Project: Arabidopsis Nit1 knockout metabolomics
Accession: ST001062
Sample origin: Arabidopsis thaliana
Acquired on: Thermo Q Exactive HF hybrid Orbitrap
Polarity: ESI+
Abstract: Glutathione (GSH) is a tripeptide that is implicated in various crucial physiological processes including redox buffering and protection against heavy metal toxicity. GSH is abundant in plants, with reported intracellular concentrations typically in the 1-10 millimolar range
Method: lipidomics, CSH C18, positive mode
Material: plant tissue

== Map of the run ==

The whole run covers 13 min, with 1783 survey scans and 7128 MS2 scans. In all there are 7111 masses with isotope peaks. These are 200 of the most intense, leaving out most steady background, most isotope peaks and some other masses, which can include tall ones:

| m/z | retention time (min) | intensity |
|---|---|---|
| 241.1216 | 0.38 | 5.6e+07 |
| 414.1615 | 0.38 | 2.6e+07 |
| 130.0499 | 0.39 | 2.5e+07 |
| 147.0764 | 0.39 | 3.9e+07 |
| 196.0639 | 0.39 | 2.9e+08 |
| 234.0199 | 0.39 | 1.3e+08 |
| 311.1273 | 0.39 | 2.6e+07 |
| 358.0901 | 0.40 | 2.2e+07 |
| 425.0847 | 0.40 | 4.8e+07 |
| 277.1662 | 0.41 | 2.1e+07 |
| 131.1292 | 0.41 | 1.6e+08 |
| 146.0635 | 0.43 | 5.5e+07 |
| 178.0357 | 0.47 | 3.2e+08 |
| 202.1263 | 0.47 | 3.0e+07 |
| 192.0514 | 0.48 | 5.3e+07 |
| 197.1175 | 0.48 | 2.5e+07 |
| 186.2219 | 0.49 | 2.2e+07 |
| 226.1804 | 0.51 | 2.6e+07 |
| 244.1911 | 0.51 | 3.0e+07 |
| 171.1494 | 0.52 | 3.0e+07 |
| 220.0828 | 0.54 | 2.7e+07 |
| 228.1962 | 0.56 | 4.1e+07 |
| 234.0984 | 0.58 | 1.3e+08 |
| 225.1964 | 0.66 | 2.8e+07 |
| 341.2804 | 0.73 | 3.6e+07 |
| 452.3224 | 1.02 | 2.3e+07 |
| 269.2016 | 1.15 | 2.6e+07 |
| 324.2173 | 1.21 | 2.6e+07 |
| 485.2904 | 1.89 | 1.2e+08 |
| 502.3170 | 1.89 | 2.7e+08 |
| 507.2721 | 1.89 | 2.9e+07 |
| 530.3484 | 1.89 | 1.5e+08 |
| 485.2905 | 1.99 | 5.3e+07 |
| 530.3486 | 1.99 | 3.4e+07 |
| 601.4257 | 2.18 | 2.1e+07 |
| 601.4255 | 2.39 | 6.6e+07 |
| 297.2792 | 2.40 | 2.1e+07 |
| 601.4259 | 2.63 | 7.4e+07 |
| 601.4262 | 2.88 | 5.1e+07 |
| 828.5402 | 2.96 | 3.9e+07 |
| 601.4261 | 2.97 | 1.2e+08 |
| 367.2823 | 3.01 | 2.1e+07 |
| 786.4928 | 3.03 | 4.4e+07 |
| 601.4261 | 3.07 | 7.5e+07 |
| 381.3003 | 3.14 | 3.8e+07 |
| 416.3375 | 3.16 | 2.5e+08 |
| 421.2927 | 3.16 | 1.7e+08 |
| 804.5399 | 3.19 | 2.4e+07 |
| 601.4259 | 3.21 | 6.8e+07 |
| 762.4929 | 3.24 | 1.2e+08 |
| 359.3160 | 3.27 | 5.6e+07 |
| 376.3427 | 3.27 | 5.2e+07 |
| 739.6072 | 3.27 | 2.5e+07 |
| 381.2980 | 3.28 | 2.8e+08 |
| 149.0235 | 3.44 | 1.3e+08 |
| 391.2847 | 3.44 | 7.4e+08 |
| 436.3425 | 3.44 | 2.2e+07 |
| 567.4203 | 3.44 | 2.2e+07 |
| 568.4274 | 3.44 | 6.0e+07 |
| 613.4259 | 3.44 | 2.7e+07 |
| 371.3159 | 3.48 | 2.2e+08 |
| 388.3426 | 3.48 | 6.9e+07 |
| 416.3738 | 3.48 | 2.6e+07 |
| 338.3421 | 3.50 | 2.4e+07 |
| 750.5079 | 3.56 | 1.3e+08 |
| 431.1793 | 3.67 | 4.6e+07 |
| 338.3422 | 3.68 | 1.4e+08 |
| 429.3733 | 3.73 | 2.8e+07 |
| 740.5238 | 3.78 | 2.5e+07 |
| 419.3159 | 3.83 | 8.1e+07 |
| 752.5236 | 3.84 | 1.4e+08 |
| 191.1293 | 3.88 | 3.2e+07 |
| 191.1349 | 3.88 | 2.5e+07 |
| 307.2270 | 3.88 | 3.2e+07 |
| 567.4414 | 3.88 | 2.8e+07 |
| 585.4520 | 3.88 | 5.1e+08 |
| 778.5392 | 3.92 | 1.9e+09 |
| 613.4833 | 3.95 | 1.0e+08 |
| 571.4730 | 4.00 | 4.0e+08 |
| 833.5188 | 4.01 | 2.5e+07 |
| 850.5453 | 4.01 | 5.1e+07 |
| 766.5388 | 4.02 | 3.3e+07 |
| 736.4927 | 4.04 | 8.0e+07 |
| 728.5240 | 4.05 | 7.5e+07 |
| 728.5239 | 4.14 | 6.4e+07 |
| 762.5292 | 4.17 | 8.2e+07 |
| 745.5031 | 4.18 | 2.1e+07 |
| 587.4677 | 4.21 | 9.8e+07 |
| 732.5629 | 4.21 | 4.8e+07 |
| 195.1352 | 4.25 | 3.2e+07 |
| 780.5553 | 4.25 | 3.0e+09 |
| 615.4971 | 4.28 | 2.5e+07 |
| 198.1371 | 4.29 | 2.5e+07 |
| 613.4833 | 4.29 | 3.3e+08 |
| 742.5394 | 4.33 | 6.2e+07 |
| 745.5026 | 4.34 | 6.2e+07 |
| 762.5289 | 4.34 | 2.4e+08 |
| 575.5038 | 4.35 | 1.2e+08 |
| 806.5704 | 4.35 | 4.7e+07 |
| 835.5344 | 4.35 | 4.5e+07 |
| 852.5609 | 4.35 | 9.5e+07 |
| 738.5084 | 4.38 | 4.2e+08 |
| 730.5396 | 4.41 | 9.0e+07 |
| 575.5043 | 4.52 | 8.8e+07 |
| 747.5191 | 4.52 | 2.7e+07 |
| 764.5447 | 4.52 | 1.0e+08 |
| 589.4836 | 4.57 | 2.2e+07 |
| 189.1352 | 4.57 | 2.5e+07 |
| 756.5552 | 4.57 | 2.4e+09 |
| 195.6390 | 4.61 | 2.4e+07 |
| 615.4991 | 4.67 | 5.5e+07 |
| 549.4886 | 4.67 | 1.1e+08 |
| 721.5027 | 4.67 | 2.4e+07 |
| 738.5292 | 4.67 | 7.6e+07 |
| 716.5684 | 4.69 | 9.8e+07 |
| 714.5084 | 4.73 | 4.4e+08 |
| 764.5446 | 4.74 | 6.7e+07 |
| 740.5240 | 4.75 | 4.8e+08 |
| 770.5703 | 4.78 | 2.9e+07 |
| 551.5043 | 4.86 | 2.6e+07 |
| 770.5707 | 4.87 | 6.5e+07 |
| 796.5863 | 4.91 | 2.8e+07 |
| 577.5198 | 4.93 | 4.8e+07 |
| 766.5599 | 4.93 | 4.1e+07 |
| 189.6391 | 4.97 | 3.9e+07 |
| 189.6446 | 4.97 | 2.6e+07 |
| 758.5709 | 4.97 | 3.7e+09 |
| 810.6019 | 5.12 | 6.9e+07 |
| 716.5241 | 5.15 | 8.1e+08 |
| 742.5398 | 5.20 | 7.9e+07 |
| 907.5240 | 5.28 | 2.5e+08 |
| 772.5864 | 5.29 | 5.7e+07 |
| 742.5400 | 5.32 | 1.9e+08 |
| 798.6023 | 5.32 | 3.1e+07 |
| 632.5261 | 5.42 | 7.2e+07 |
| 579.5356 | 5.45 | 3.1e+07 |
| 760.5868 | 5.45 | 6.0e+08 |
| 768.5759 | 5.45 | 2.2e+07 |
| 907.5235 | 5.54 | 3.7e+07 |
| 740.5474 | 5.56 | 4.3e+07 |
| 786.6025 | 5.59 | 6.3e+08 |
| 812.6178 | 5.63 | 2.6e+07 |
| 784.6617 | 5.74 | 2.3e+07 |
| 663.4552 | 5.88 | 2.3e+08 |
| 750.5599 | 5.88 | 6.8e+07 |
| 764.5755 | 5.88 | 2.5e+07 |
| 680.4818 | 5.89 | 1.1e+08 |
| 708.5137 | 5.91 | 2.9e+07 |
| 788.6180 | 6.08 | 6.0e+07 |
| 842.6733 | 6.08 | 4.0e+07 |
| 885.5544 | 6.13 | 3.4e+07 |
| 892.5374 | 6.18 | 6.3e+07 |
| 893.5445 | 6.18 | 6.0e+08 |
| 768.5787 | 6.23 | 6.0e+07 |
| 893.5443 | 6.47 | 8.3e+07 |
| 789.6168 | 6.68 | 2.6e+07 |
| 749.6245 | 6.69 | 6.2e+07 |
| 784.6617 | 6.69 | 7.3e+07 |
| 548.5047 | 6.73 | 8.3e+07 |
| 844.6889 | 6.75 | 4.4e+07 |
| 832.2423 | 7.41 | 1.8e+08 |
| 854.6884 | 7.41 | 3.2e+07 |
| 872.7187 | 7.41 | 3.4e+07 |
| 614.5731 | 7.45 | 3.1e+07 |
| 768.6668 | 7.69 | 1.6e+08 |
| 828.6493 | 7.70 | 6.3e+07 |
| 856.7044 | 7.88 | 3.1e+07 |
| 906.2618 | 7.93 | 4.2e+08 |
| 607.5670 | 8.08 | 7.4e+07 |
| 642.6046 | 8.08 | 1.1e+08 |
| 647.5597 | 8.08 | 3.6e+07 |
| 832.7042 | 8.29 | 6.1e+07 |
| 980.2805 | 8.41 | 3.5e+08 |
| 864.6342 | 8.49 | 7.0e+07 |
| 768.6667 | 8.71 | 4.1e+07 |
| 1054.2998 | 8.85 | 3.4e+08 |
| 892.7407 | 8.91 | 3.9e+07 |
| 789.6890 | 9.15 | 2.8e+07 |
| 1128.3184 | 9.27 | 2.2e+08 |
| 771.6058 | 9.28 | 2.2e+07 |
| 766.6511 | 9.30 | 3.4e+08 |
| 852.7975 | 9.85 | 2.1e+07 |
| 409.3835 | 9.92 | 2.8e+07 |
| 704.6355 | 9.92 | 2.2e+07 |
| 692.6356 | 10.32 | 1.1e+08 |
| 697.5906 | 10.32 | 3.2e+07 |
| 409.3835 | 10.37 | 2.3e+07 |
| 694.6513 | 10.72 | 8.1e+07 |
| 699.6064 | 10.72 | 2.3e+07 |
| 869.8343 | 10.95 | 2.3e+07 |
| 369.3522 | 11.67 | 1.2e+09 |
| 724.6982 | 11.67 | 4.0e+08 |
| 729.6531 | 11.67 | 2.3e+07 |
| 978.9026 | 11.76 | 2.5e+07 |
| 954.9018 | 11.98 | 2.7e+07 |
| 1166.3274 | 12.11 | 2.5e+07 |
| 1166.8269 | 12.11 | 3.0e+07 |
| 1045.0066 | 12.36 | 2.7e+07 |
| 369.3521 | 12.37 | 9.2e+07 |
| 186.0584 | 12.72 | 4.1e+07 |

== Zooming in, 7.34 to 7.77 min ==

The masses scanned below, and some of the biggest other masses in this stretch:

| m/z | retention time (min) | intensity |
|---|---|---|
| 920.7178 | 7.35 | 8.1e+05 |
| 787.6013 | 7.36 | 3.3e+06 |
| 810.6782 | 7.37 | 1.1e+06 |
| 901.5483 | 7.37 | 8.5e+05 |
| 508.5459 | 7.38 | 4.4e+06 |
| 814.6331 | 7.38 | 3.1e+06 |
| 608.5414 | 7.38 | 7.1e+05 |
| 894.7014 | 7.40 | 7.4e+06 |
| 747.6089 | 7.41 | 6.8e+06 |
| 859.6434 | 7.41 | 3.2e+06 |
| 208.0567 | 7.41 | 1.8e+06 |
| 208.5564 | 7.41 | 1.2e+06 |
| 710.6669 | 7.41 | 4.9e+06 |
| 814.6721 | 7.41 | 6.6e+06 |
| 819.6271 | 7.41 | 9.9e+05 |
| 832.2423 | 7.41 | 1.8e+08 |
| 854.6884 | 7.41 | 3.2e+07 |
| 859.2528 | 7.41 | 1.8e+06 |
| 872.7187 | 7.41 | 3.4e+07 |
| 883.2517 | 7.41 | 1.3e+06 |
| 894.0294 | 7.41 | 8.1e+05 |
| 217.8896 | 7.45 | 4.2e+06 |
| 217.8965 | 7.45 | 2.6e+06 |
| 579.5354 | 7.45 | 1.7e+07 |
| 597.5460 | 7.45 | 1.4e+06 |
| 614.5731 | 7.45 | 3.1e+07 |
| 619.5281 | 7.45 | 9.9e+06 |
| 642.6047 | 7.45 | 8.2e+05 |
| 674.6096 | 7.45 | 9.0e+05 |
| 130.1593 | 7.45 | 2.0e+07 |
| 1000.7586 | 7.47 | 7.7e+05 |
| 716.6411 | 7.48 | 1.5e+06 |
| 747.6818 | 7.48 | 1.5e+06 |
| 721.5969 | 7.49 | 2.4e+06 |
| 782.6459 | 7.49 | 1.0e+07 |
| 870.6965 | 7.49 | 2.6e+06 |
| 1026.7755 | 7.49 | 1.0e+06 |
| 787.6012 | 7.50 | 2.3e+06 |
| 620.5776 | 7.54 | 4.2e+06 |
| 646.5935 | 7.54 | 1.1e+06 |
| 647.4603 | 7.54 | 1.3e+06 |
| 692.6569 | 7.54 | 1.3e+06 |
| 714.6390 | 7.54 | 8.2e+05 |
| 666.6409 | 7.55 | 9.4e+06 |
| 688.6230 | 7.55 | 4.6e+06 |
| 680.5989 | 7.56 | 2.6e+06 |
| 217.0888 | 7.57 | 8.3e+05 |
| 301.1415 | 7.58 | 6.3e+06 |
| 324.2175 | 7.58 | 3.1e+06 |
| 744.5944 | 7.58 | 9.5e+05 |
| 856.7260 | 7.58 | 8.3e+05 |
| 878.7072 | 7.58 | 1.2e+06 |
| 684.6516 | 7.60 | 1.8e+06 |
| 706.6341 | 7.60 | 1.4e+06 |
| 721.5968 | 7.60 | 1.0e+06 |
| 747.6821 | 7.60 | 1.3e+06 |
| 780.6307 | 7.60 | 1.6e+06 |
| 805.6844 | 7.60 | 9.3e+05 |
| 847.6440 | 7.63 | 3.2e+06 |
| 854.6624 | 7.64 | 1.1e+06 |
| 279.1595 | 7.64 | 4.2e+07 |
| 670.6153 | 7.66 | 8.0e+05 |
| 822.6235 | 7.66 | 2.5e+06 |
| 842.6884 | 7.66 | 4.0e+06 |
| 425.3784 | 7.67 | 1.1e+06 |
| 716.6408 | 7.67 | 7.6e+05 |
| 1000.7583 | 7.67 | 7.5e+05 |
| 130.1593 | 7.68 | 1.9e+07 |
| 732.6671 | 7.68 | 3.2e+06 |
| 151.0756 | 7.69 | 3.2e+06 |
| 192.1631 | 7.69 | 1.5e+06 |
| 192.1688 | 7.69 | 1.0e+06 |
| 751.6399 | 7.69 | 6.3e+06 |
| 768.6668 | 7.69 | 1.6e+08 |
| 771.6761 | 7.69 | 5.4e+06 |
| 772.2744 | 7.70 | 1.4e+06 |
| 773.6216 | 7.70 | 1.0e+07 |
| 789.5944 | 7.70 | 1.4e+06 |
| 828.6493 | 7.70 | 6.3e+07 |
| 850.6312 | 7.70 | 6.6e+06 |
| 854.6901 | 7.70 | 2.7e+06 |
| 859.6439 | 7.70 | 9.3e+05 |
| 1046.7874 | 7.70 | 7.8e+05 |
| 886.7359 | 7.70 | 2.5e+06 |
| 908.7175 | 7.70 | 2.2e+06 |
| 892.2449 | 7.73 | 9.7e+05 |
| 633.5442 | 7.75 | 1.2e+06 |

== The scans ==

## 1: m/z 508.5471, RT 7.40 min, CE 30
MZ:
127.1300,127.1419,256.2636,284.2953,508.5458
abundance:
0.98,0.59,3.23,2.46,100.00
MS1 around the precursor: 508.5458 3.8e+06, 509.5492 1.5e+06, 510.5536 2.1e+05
[M+H]+ of C34H69NO; a weak lead is N-octadecylhexadecanamide, CCCCCCCCCCCCCCCCCCNC(=O)CCCCCCCCCCCCCCC or something close to it. Confidence 0.56.
Peak assignments: 508.5458 precursor | 284.2953 C18H38NO+ | 256.2636 C16H34NO+

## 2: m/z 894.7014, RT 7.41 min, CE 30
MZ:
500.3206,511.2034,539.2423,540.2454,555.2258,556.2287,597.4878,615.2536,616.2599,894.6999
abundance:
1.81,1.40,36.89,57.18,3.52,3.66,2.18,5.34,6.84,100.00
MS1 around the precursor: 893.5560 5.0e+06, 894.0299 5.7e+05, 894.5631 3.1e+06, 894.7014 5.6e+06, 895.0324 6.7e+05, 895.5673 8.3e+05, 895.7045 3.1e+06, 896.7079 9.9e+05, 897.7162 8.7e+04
Best ion formula, uncertain: C50H97NNaO10+.

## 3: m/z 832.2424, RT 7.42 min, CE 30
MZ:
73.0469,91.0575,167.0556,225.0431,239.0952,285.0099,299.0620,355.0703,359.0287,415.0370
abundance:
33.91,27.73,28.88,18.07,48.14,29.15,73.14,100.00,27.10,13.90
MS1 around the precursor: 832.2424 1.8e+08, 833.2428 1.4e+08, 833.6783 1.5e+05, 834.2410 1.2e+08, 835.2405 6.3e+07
Reads as siloxane background ion. Confidence 0.95.

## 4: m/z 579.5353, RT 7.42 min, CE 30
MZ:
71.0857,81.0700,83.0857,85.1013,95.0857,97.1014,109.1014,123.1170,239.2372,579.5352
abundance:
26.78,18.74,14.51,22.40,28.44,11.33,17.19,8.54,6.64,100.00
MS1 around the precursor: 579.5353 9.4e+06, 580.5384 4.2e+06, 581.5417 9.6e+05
Composition C37H71O4+; not identified further. Confidence 1.00. Class: Glycerolipids.
Peak assignments: 579.5352 precursor | 239.2372 C16H31O+ | 123.1170 C9H15+ | 109.1014 C8H13+ | 97.1014 C7H13+ | 95.0857 C7H11+ | 85.1013 C6H13+ | 83.0857 C6H11+ | 81.0700 C6H9+ | 71.0857 C5H11+

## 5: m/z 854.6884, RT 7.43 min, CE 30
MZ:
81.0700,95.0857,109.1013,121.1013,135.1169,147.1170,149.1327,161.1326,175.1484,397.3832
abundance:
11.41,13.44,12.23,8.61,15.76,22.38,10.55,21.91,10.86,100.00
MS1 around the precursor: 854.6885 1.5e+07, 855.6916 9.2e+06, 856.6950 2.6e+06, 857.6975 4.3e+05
[M+NH4]+ of C53H88O7. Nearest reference: *OCC1OC(OC2CCC3(C)C(=CCC4C3CCC3(C)C(C(C)CCC(CC)C(C)C)CCC43)C2)C(O)C(O)C1O with * = one 18:3 acyl chain; the fit is partial.
Peak assignments: 397.3832 C29H49+ | 175.1484 C13H19+ | 161.1326 C12H17+ | 149.1327 C11H17+ | 147.1170 C11H15+ | 135.1169 C10H15+ | 121.1013 C9H13+ | 109.1013 C8H13+

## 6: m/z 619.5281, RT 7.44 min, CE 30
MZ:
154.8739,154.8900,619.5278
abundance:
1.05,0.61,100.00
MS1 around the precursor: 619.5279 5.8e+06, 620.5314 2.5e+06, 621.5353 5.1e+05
Composition C37H72NaO5+; not identified further. This ion alone may not settle the call.

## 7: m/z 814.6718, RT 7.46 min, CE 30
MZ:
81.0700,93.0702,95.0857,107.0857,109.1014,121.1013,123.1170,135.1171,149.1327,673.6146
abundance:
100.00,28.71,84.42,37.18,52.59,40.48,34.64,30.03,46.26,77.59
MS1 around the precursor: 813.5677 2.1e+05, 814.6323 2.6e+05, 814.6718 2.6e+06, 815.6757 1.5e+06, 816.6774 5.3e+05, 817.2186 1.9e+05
By mass alone: 149.1327 C11H17+, 135.1171 C10H15+, 123.1170 C9H15+, 121.1013 C9H13+, 109.1014 C8H13+, 107.0857 C8H11+, 95.0857 C7H11+, 93.0702 C7H9+, 81.0700 C6H9+.

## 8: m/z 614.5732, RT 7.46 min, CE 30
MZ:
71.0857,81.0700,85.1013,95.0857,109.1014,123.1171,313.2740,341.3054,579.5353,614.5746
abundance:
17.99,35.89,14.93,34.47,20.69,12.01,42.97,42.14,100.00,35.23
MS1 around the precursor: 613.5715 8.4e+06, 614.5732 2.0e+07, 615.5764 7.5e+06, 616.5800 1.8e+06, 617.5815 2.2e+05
Elutes with scan 6, and together they fit one molecule, C37H72O5, as [M+Na]+ there and [M+NH4]+ here. diacylglycerol; DG 16:0_18:0; C37H72O5; [M+NH4]+.
Peak assignments: 614.5746 precursor | 579.5353 C37H71O4+ | 341.3054 C21H41O3+ | 313.2740 C19H37O3+ | 123.1171 C9H15+ | 109.1014 C8H13+ | 95.0857 C7H11+ | 85.1013 C6H13+ | 81.0700 C6H9+ | 71.0857 C5H11+

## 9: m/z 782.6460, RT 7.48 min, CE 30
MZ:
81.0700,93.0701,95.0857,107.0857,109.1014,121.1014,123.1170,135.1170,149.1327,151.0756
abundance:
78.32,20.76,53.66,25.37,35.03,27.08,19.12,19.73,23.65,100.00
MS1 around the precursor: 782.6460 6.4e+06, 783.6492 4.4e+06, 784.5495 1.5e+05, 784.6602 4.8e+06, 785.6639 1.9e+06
Best ion formula, uncertain: C53H84NO3+. Confidence 0.61.
Chance of each structure for C53H80O3 [M+NH4]+: CC(C)=CCCC(C)=CCCC(C)=CCCC(C)=CCCC(C)=CCCC(C)=CCCC(C)=CCCC(C)=CC(O)CC(C)=CCC1=CC(=O)C(C)=C(C)C1=O 0.14 | other 0.86
Peak assignments: 151.0756 C9H11O2+ | 149.1327 C11H17+ | 135.1170 C10H15+ | 123.1170 C9H15+ | 121.1014 C9H13+ | 109.1014 C8H13+ | 107.0857 C8H11+ | 95.0857 C7H11+ | 93.0701 C7H9+ | 81.0700 C6H9+

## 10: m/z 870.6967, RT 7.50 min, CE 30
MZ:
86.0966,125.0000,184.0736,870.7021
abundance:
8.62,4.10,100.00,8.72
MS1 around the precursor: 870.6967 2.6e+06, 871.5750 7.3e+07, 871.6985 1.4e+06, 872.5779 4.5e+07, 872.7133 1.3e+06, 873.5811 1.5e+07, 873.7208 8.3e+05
C50H97NO8P+; most likely C50H96NO8P as [M+H]+. No structure assigned. Confidence 0.99. Class: Glycerophospholipids.
Peak assignments: 870.7021 precursor | 184.0736 C5H15NO4P+ | 125.0000 C2H6O4P+ | 86.0966 C5H12N+

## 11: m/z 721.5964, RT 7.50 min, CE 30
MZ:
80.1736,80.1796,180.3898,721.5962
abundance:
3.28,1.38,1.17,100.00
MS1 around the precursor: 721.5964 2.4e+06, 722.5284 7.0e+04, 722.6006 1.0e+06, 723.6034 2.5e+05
Composition C42H82NaO7+; not identified further. This ion alone may not settle the call.

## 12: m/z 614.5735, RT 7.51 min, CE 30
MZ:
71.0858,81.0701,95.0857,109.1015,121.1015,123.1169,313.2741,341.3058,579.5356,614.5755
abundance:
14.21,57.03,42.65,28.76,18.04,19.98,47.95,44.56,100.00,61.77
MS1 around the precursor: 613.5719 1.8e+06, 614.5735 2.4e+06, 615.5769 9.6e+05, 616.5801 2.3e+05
Comes out with scan 6, and the two masses fit one molecule, C37H72O5, as [M+Na]+ there and [M+NH4]+ here. diacylglycerol; DG 16:0_18:0; C37H72O5; [M+NH4]+.
Peak assignments: 614.5755 precursor | 579.5356 C37H71O4+ | 341.3058 C21H41O3+ | 313.2741 C19H37O3+ | 123.1169 C9H15+ | 121.1015 C9H13+ | 109.1015 C8H13+ | 95.0857 C7H11+ | 81.0701 C6H9+ | 71.0858 C5H11+

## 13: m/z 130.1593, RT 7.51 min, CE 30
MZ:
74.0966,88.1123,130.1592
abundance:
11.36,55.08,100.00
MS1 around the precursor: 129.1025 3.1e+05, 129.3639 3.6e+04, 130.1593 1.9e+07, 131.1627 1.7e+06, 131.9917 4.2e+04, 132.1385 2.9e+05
Composition C8H20N+; not identified further. Confidence 1.00. Class: Organonitrogen compounds.
Peak assignments: 130.1592 precursor | 88.1123 C5H14N+ | 74.0966 C4H12N+

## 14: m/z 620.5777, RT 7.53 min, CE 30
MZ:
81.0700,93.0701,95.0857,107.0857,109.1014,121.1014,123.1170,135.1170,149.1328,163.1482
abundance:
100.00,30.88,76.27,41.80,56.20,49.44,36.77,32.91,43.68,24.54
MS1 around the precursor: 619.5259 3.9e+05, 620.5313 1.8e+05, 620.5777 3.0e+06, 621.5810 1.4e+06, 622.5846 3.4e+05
Best ion formula, uncertain: C43H74NO+. Confidence 0.76. Class: Prenol lipids.
Peak assignments: 163.1482 C12H19+ | 149.1328 C11H17+ | 135.1170 C10H15+ | 123.1170 C9H15+ | 121.1014 C9H13+ | 109.1014 C8H13+ | 107.0857 C8H11+ | 95.0857 C7H11+ | 93.0701 C7H9+ | 81.0700 C6H9+

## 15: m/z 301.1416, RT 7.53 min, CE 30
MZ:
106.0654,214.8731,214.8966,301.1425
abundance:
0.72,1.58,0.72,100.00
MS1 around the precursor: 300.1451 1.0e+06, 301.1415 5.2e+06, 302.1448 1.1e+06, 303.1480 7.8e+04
Best ion formula, uncertain: C16H22NaO4+. This scan alone may not settle the call.

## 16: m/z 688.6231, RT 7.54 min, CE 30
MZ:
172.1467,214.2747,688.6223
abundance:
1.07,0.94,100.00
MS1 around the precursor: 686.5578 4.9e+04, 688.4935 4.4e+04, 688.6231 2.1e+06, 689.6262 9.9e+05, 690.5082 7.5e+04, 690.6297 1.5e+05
[M+Na]+ of Cer 42:1;O3, C42H83NO4. This ion alone may not settle the call. Confidence 0.90.

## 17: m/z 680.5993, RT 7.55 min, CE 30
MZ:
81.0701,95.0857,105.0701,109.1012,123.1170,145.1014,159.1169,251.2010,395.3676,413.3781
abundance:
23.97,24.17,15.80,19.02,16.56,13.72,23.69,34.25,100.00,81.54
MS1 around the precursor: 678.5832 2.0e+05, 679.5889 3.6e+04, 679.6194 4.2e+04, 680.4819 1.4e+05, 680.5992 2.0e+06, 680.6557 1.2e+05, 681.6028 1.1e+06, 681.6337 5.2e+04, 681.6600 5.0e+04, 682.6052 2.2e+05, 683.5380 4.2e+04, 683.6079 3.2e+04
Best ion formula, uncertain: C45H78NO3+. Confidence 0.59.
Peak assignments: 413.3781 C29H49O+ | 395.3676 C29H47+ | 251.2010 C16H27O2+ | 159.1169 C12H15+ | 145.1014 C11H13+ | 123.1170 C9H15+ | 109.1012 C8H13+ | 105.0701 C8H9+ | 95.0857 C7H11+ | 81.0701 C6H9+

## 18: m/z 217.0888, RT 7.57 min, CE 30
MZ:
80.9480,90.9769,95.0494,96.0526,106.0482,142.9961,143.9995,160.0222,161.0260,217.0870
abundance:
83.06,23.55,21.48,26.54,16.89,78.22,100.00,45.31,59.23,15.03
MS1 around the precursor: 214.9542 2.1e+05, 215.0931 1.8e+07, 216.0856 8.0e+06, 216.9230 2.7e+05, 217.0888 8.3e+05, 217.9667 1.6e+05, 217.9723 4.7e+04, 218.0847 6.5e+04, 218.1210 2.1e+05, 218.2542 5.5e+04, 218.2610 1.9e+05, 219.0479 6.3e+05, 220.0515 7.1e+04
Mass differences fit C4H8 to 161.0260. By mass alone: 95.0494 C6H7O+.

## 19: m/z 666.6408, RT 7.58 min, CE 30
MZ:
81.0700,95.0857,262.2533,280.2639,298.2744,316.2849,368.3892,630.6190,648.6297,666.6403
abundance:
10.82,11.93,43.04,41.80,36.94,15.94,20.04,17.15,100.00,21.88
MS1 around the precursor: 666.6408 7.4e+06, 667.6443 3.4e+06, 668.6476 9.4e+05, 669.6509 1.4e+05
Appears at about the same time as scan 16, and together they fit one molecule, C42H83NO4, as [M+Na]+ there and [M+H]+ here. So this ion is probably C42H84NO4+.
Peak assignments: 666.6403 precursor | 648.6297 C42H82NO3+ | 630.6190 C42H80NO2+ | 368.3892 C24H50NO+ | 316.2849 C18H38NO3+ | 298.2744 C18H36NO2+ | 280.2639 C18H34NO+ | 262.2533 C18H32N+ | 95.0857 C7H11+ | 81.0700 C6H9+

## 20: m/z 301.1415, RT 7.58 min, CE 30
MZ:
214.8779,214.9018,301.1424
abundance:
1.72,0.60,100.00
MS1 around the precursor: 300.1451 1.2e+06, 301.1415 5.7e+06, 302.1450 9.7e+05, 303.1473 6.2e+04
Composition C16H22NaO4+; not identified further. This ion alone may not settle the call.

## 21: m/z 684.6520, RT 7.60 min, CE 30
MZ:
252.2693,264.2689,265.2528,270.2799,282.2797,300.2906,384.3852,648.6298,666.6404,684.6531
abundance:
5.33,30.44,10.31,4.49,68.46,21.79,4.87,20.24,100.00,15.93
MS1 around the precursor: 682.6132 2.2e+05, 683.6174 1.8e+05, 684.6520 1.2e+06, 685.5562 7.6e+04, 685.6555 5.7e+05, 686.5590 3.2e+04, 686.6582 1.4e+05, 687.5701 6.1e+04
C42H86NO5+; most likely C42H85NO5 as [M+H]+. No structure assigned. Confidence 0.99.
Peak assignments: 684.6531 precursor | 666.6404 C42H84NO4+ | 648.6298 C42H82NO3+ | 384.3852 C24H50NO2+ | 300.2906 C18H38NO2+ | 282.2797 C18H36NO+ | 270.2799 C17H36NO+ | 265.2528 C18H33O+ | 264.2689 C18H34N+ | 252.2693 C17H34N+

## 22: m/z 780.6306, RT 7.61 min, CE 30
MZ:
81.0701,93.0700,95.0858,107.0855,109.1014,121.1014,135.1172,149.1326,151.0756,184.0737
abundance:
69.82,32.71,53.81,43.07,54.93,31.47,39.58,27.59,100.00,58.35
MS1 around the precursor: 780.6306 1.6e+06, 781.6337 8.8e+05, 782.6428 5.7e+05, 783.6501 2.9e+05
By mass alone: 151.0756 C9H11O2+, 149.1326 C11H17+, 135.1172 C10H15+, 121.1014 C9H13+, 109.1014 C8H13+, 107.0855 C8H11+, 95.0858 C7H11+, 93.0700 C7H9+, 81.0701 C6H9+.

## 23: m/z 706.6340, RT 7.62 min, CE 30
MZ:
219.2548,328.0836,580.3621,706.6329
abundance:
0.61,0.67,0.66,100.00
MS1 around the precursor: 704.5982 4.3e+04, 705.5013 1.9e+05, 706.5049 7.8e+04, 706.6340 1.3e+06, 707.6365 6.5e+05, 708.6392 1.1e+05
Appears at about the same time as scan 21, and together they fit one molecule, C42H85NO5, as [M+H]+ there and [M+Na]+ here. The ion is then C42H85NNaO5+.

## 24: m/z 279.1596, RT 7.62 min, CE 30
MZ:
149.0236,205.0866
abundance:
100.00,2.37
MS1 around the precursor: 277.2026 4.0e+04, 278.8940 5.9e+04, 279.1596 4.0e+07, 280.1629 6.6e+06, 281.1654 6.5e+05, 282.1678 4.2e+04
[M+H]+ of C16H22O4; a weak lead is Dibutyl phthalate, CCCCOC(=O)c1ccccc1C(=O)OCCCC or something close to it. Confidence 0.64. Class: Benzene and substituted derivatives.
Chance of each structure for C16H22O4 [M+H]+: Dibutyl phthalate, CCCCOC(=O)c1ccccc1C(=O)OCCCC 0.48 | Diisobutyl phthalate, CC(C)COC(=O)c1ccccc1C(=O)OCC(C)C 0.07 | Octyl hydrogen phthalate, CCCCCCCCOC(=O)c1ccccc1C(=O)O 0.05 | MEHP, CCCCC(CC)COC(=O)c1ccccc1C(=O)O 0.04 | other 0.36
Peak assignments: 149.0236 C8H5O3+

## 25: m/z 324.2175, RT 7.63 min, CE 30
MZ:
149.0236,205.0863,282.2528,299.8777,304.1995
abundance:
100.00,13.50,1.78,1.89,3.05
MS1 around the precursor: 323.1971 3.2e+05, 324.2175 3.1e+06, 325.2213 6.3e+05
Likely Dipentyl phthalate, CCCCCOC(=O)c1ccccc1C(=O)OCCCCC or a close isomer (C18H26O4, [M+NH4]+). Confidence 0.83. Class: Benzene and substituted derivatives.
Peak assignments: 149.0236 C8H5O3+

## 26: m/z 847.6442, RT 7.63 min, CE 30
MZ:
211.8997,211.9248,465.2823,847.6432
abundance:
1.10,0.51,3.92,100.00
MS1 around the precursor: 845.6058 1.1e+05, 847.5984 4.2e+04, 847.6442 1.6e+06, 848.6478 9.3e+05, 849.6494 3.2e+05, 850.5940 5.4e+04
Likely CCCCCC=CCC=CCCCCCCCC(=O)OCC1OC(OC2CCC3(C)C(=CCC4C3CCC3(C)C(C(C)CCC(C)C(C)C)CCC43)C2)C(O)C(O)C1O or a close isomer (C52H88O7, [M+Na]+). Confidence 0.72.
Chance of each structure for C52H88O7 [M+Na]+: CCCCCC=CCC=CCCCCCCCC(=O)OCC1OC(OC2CCC3(C)C(=CCC4C3CCC3(C)C(C(C)CCC(C)C(C)C)CCC43)C2)C(O)C(O)C1O 0.42 | CCCCCCCC=CCCCCCCCC(=O)OCC1OC(OC2CCC3(C)C(=CCC4C3CCC3(C)C(C(C)C=CC(CC)C(C)C)CCC43)C2)C(O)C(O)C1O 0.04 | other 0.54
Peak assignments: 847.6432 precursor | 465.2823 C24H42NaO7+

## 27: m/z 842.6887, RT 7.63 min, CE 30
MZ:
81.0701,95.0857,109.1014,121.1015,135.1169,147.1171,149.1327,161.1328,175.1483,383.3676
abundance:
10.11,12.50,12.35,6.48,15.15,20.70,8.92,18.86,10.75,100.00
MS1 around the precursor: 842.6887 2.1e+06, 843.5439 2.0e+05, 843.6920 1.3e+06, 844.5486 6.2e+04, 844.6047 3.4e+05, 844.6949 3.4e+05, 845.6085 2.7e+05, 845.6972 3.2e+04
C52H92NO7+; most likely C52H88O7 as [M+NH4]+. No structure assigned. Confidence 0.94. Class: Steroids and steroid derivatives.
Chance of each structure for C52H88O7 [M+NH4]+: CCC=CCC=CCC=CCCCCCCCC(=O)OCC1OC(OC2CCC3(C)C(CCC4C3CCC3(C)C(C(C)CCC(C)C(C)C)CCC43)C2)C(O)C(O)C1O (in silico) 0.10 | CCCCC=CCC=CCCCCCCCC(=O)OCC1OC(OC2CCC3(C)C(=CCC4C3CCC3(C)C(C(C)CCC(CC)C(C)C)CCC43)C2)C(O)C(O)C1O 0.09 | CCCCCCC=CCC=CCCCCCCCC(=O)OCC1OC(OC2CCC3(C)C(=CCC4C3CCC3(C)C(C(C)CCCC(C)C)CCC43)C2)C(O)C(O)C1O 0.06 | other 0.75
Peak assignments: 383.3676 C28H47+ | 175.1483 C13H19+ | 161.1328 C12H17+ | 149.1327 C11H17+ | 147.1171 C11H15+ | 135.1169 C10H15+ | 121.1015 C9H13+ | 109.1014 C8H13+ | 95.0857 C7H11+ | 81.0701 C6H9+

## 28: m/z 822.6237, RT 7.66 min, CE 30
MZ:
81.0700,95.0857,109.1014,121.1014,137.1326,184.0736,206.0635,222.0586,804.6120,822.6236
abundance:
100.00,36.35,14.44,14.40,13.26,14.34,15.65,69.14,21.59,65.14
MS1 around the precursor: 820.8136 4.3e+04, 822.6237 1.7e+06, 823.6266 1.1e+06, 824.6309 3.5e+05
Mass differences fit H2O to 804.6120. By mass alone: 137.1326 C10H17+, 121.1014 C9H13+, 109.1014 C8H13+, 95.0857 C7H11+, 81.0700 C6H9+.

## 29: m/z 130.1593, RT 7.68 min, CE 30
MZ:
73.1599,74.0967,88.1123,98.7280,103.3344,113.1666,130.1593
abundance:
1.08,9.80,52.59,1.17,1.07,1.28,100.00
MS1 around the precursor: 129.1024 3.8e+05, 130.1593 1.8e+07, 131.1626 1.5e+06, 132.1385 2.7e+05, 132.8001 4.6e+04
Composition C8H20N+; not identified further. Confidence 1.00. Class: Organonitrogen compounds.
Peak assignments: 130.1593 precursor | 88.1123 C5H14N+ | 74.0967 C4H12N+

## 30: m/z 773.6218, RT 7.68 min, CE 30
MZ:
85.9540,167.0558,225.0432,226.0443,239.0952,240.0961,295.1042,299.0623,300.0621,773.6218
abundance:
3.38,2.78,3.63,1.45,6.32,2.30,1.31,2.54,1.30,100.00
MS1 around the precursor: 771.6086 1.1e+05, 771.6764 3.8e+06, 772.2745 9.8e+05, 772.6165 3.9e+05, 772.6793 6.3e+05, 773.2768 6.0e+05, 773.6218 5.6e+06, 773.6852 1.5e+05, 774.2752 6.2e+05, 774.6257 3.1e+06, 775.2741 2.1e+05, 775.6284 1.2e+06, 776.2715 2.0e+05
Best ion formula, uncertain: C53H82NaO2+. This ion alone may not settle the call.

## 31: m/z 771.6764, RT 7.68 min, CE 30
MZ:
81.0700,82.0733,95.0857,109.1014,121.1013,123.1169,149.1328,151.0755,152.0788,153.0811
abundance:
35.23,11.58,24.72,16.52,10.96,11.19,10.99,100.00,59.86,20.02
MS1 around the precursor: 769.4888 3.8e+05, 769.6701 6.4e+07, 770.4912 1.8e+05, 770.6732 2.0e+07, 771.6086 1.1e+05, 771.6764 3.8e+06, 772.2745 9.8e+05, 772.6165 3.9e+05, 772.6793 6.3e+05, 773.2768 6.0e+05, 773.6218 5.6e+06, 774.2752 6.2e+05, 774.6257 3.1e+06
By mass alone: 151.0755 C9H11O2+, 149.1328 C11H17+, 123.1169 C9H15+, 121.1013 C9H13+, 109.1014 C8H13+, 95.0857 C7H11+, 81.0700 C6H9+.

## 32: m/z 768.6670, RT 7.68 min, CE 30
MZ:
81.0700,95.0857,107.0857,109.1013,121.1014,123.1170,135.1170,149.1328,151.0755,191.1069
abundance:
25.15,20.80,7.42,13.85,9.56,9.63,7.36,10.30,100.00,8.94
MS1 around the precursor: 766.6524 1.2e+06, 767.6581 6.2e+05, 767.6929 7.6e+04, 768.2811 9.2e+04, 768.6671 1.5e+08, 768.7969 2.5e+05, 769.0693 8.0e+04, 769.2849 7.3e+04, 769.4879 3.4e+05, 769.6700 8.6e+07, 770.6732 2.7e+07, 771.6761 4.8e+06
Elutes with scan 30, and the two masses fit one molecule, C53H82O2, as [M+Na]+ there and [M+NH4]+ here. The ion is then C53H86NO2+.
Chance of each structure for C53H82O2 [M+NH4]+: plastochromanol 8, CC(C)=CCCC(C)=CCCC(C)=CCCC(C)=CCCC(C)=CCCC(C)=CCCC(C)=CCCC(C)=CCCC1(C)CCc2cc(O)c(C)c(C)c2O1 0.25 | plastoquinol-9, CC(C)=CCCC(C)=CCCC(C)=CCCC(C)=CCCC(C)=CCCC(C)=CCCC(C)=CCCC(C)=CCCC(C)=CCc1cc(O)c(C)c(C)c1O 0.22 | other 0.53
Peak assignments: 191.1069 C12H15O2+ | 151.0755 C9H11O2+ | 149.1328 C11H17+ | 135.1170 C10H15+ | 123.1170 C9H15+ | 121.1014 C9H13+ | 109.1013 C8H13+ | 107.0857 C8H11+ | 95.0857 C7H11+ | 81.0700 C6H9+

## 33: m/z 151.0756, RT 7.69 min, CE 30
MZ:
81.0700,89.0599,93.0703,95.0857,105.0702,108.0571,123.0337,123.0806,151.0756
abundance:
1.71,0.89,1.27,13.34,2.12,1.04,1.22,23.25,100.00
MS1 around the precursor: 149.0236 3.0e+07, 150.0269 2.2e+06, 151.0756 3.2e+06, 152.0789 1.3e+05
Appears at about the same time as scan 32, whose fragments include this mass, so it may be a piece broken off in the ion source. Going by this scan only: Composition C9H11O2+; not identified further. Confidence 1.00.
Peak assignments: 151.0756 precursor | 123.0806 C8H11O+ | 105.0702 C8H9+ | 95.0857 C7H11+ | 93.0703 C7H9+ | 81.0700 C6H9+

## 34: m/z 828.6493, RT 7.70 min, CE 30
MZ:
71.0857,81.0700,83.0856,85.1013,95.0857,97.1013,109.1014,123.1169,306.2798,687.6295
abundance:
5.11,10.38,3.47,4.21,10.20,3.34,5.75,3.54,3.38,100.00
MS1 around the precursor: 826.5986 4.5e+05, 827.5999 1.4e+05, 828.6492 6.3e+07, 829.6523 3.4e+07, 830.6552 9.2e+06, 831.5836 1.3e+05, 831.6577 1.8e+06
[M+H]+ of PE 42:2, C47H90NO8P (rule-based lipid annotation).
Peak assignments: 687.6295 C45H83O4+ | 109.1014 C8H13+ | 95.0857 C7H11+ | 85.1013 C6H13+ | 81.0700 C6H9+ | 71.0857 C5H11+

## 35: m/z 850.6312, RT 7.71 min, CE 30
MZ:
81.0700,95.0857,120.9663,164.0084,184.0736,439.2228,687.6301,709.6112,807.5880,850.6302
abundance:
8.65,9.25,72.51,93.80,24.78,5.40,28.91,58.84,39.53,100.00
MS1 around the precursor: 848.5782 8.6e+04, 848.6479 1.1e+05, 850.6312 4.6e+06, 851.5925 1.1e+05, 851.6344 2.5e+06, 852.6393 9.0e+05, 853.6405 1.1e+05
Comes out with scan 34, and together they fit one molecule, C47H90NO8P, as [M+H]+ there and [M+Na]+ here. The ion is then C47H90NNaO8P+.
Peak assignments: 850.6302 precursor | 807.5880 C45H85NaO8P+ | 709.6112 C45H82NaO4+ | 687.6301 C45H83O4+ | 439.2228 C21H37NaO6P+ | 164.0084 C2H8NNaO4P+ | 95.0857 C7H11+ | 81.0700 C6H9+

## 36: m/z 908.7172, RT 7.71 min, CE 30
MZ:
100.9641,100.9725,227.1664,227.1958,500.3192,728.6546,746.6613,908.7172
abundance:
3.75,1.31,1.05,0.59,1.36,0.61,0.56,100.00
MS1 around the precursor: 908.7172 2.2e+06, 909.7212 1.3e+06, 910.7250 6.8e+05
Composition C51H99NNaO10+; not identified further.

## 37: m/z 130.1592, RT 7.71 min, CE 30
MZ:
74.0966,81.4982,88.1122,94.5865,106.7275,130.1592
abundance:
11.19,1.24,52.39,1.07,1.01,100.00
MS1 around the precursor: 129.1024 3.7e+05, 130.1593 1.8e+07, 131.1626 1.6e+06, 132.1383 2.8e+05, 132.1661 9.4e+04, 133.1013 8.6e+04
Composition C8H20N+; not identified further. Confidence 1.00. Class: Organonitrogen compounds.
Peak assignments: 130.1592 precursor | 88.1122 C5H14N+ | 74.0966 C4H12N+

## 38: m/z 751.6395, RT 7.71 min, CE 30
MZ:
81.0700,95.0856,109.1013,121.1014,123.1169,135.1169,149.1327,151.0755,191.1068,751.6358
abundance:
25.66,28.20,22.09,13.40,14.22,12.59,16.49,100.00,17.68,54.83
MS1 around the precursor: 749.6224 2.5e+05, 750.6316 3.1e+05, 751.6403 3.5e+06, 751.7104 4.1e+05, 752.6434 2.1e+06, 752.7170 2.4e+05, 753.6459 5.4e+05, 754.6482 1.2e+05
Appears at about the same time as scan 32, and the two masses fit one molecule, C53H82O2, as [M+NH4]+ there and [M+H]+ here. So this ion is probably C53H83O2+.
Chance of each structure for C53H82O2 [M+H]+: plastochromanol 8, CC(C)=CCCC(C)=CCCC(C)=CCCC(C)=CCCC(C)=CCCC(C)=CCCC(C)=CCCC(C)=CCCC1(C)CCc2cc(O)c(C)c(C)c2O1 0.08 | plastoquinol-9, CC(C)=CCCC(C)=CCCC(C)=CCCC(C)=CCCC(C)=CCCC(C)=CCCC(C)=CCCC(C)=CCCC(C)=CCc1cc(O)c(C)c(C)c1O 0.08 | other 0.84
Peak assignments: 751.6358 precursor | 191.1068 C12H15O2+ | 151.0755 C9H11O2+ | 149.1327 C11H17+ | 135.1169 C10H15+ | 123.1169 C9H15+ | 121.1014 C9H13+ | 109.1013 C8H13+ | 95.0856 C7H11+ | 81.0700 C6H9+

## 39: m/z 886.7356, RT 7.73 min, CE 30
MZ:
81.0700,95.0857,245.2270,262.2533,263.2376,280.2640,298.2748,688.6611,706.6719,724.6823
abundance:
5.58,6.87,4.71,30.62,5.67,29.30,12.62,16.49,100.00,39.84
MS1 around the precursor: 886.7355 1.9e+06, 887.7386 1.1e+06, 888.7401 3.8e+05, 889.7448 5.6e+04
Tentatively the lipid HexCer 45:1;O4 (C51H99NO10, [M+H]+). Confidence 0.63.
Peak assignments: 724.6823 C45H90NO5+ | 706.6719 C45H88NO4+ | 688.6611 C45H86NO3+ | 298.2748 C18H36NO2+ | 280.2640 C18H34NO+ | 263.2376 C18H31O+ | 262.2533 C18H32N+ | 245.2270 C18H29+ | 95.0857 C7H11+ | 81.0700 C6H9+

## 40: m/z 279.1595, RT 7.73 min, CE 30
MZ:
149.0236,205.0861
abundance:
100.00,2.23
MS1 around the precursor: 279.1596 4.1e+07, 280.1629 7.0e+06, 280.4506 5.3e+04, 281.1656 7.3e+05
[M+H]+ of C16H22O4; a weak lead is Dibutyl phthalate, CCCCOC(=O)c1ccccc1C(=O)OCCCC or something close to it. Confidence 0.64. Class: Benzene and substituted derivatives.
Chance of each structure for C16H22O4 [M+H]+: Dibutyl phthalate, CCCCOC(=O)c1ccccc1C(=O)OCCCC 0.48 | Diisobutyl phthalate, CC(C)COC(=O)c1ccccc1C(=O)OCC(C)C 0.07 | Octyl hydrogen phthalate, CCCCCCCCOC(=O)c1ccccc1C(=O)O 0.05 | MEHP, CCCCC(CC)COC(=O)c1ccccc1C(=O)O 0.04 | other 0.36
Peak assignments: 149.0236 C8H5O3+

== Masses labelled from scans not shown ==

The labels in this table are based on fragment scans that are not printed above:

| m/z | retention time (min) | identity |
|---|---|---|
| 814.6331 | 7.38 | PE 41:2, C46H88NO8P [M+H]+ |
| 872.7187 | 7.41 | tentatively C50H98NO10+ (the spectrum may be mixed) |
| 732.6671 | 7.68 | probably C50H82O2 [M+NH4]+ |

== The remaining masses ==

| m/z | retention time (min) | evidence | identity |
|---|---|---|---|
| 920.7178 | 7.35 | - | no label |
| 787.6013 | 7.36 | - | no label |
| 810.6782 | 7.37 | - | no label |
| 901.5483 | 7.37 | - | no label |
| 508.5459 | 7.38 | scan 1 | tentatively N-octadecylhexadecanamide or an isomer, C34H69NO [M+H]+ |
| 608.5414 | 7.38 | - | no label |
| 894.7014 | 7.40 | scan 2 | tentatively C50H97NNaO10+ |
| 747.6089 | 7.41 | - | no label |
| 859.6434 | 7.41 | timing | probably [M+Na]+ of the molecule that gives 854.6884 (C53H88O7) |
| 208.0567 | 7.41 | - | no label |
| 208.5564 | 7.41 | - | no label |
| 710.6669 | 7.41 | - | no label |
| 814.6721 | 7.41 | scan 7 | no label |
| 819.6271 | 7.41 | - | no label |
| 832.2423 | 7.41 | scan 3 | probably a siloxane background ion |
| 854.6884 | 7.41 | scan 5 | probably C53H88O7 [M+NH4]+ |
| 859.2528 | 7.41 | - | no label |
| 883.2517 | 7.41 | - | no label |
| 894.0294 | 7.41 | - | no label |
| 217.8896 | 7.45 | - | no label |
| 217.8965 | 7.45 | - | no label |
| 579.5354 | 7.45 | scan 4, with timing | probably [M+H-H2O]+ of the molecule that gives 614.5731 (DG 16:0_18:0) |
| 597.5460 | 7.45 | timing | probably [M+H]+ of the molecule that gives 614.5731 (DG 16:0_18:0) |
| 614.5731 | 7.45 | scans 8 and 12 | DG 16:0_18:0, C37H72O5 [M+NH4]+ |
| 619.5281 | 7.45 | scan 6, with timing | probably [M+Na]+ of the molecule that gives 614.5731 (DG 16:0_18:0) |
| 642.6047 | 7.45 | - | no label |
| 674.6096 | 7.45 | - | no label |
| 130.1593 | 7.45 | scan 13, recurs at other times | C8H20N+ (perhaps background, or a peak's tail) |
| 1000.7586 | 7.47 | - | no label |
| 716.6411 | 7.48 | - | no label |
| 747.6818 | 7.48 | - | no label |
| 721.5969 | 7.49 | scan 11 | probably C42H82NaO7+ |
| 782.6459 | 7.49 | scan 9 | tentatively C53H84NO3+ |
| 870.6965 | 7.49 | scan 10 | probably C50H96NO8P [M+H]+ |
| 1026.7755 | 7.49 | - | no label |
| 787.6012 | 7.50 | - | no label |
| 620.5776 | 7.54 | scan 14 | tentatively C43H74NO+ |
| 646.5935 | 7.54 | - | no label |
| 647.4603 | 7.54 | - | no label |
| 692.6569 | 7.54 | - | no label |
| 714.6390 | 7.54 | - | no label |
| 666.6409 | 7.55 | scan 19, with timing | probably [M+H]+ of the molecule that gives 688.6230 (likely Cer 42:1;O3) |
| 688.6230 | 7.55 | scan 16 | likely Cer 42:1;O3, C42H83NO4 [M+Na]+ |
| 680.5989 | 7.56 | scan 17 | tentatively C45H78NO3+ |
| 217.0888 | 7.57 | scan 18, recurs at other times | no label (perhaps background, or a peak's tail) |
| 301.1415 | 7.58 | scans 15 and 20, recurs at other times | tentatively C16H22NaO4+ (perhaps background, or a peak's tail) |
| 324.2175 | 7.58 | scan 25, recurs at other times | likely Dipentyl phthalate or an isomer, C18H26O4 [M+NH4]+, usually a lab contaminant (perhaps background, or a peak's tail) |
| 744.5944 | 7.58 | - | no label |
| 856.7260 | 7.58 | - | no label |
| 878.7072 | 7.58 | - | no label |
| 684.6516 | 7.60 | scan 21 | probably C42H85NO5 [M+H]+ |
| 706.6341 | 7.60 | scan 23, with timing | probably [M+Na]+ of the molecule that gives 684.6516 (C42H85NO5) |
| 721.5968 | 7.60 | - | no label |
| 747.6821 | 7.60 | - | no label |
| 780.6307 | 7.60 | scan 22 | no label |
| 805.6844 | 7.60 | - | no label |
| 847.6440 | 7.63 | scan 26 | likely CCCCCC=CCC=CCCCCCCCC(=O)OCC1OC(OC2CCC3(C)C(=CCC4C3CCC3(C)C(C(C)CCC(C)C(C)C)CCC43)C2)C(O)C(O)C1O or an isomer, C52H88O7 [M+Na]+ |
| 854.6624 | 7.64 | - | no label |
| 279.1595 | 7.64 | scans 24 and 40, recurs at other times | tentatively Dibutyl phthalate or an isomer, C16H22O4 [M+H]+, usually a lab contaminant (perhaps background, or a peak's tail) |
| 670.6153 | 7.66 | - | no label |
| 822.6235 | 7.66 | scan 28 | no label |
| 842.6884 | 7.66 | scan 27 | probably C52H88O7 [M+NH4]+ |
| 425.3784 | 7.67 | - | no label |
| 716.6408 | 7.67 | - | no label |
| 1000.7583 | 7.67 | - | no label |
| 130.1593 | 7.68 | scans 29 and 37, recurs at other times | C8H20N+ (perhaps background, or a peak's tail) |
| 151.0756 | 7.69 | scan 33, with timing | C9H11O2+, probably an in-source fragment of the molecule that gives 768.6668 (C53H82O2) |
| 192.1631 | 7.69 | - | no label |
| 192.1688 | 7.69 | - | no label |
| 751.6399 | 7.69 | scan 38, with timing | probably [M+H]+ of the molecule that gives 768.6668 (C53H82O2) |
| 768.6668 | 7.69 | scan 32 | probably C53H82O2 [M+NH4]+ |
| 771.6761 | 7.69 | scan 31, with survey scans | probably an isotope peak of 768.6668 |
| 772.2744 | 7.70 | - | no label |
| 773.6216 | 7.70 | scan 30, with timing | probably [M+Na]+ of the molecule that gives 768.6668 (C53H82O2) |
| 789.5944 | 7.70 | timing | probably [M+K]+ of the molecule that gives 768.6668 (C53H82O2) |
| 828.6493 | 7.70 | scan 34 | PE 42:2, C47H90NO8P [M+H]+ |
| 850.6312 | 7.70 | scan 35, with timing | probably [M+Na]+ of the molecule that gives 828.6493 (PE 42:2) |
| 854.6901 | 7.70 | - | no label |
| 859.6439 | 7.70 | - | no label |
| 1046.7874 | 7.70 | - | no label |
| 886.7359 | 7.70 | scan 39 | tentatively HexCer 45:1;O4, C51H99NO10 [M+H]+ |
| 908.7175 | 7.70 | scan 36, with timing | probably [M+Na]+ of the molecule that gives 886.7359 (tentatively HexCer 45:1;O4) |
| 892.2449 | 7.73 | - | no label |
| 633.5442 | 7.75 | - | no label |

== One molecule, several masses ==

- At 7.41 min, 2 masses probably come from one molecule, C53H88O7: 854.6884 [M+NH4]+ and 859.6434 [M+Na]+.
- At 7.45 min, 4 masses probably come from one molecule, DG 16:0_18:0 (C37H72O5): 614.5731 [M+NH4]+, 597.5460 [M+H]+, 619.5281 [M+Na]+ and 579.5354 [M+H-H2O]+.
- At 7.55 min, 2 masses probably come from one molecule, likely Cer 42:1;O3 (C42H83NO4): 688.6230 [M+Na]+ and 666.6409 [M+H]+.
- At 7.60 min, 2 masses probably come from one molecule, C42H85NO5: 684.6516 [M+H]+ and 706.6341 [M+Na]+.
- At 7.69 min, 5 masses probably come from one molecule, C53H82O2: 768.6668 [M+NH4]+, 751.6399 [M+H]+, 773.6216 [M+Na]+, 789.5944 [M+K]+ and 151.0756 fragment.
- At 7.70 min, 2 masses probably come from one molecule, PE 42:2 (C47H90NO8P): 828.6493 [M+H]+ and 850.6312 [M+Na]+.
- At 7.70 min, 2 masses probably come from one molecule, tentatively HexCer 45:1;O4 (C51H99NO10): 886.7359 [M+H]+ and 908.7175 [M+Na]+.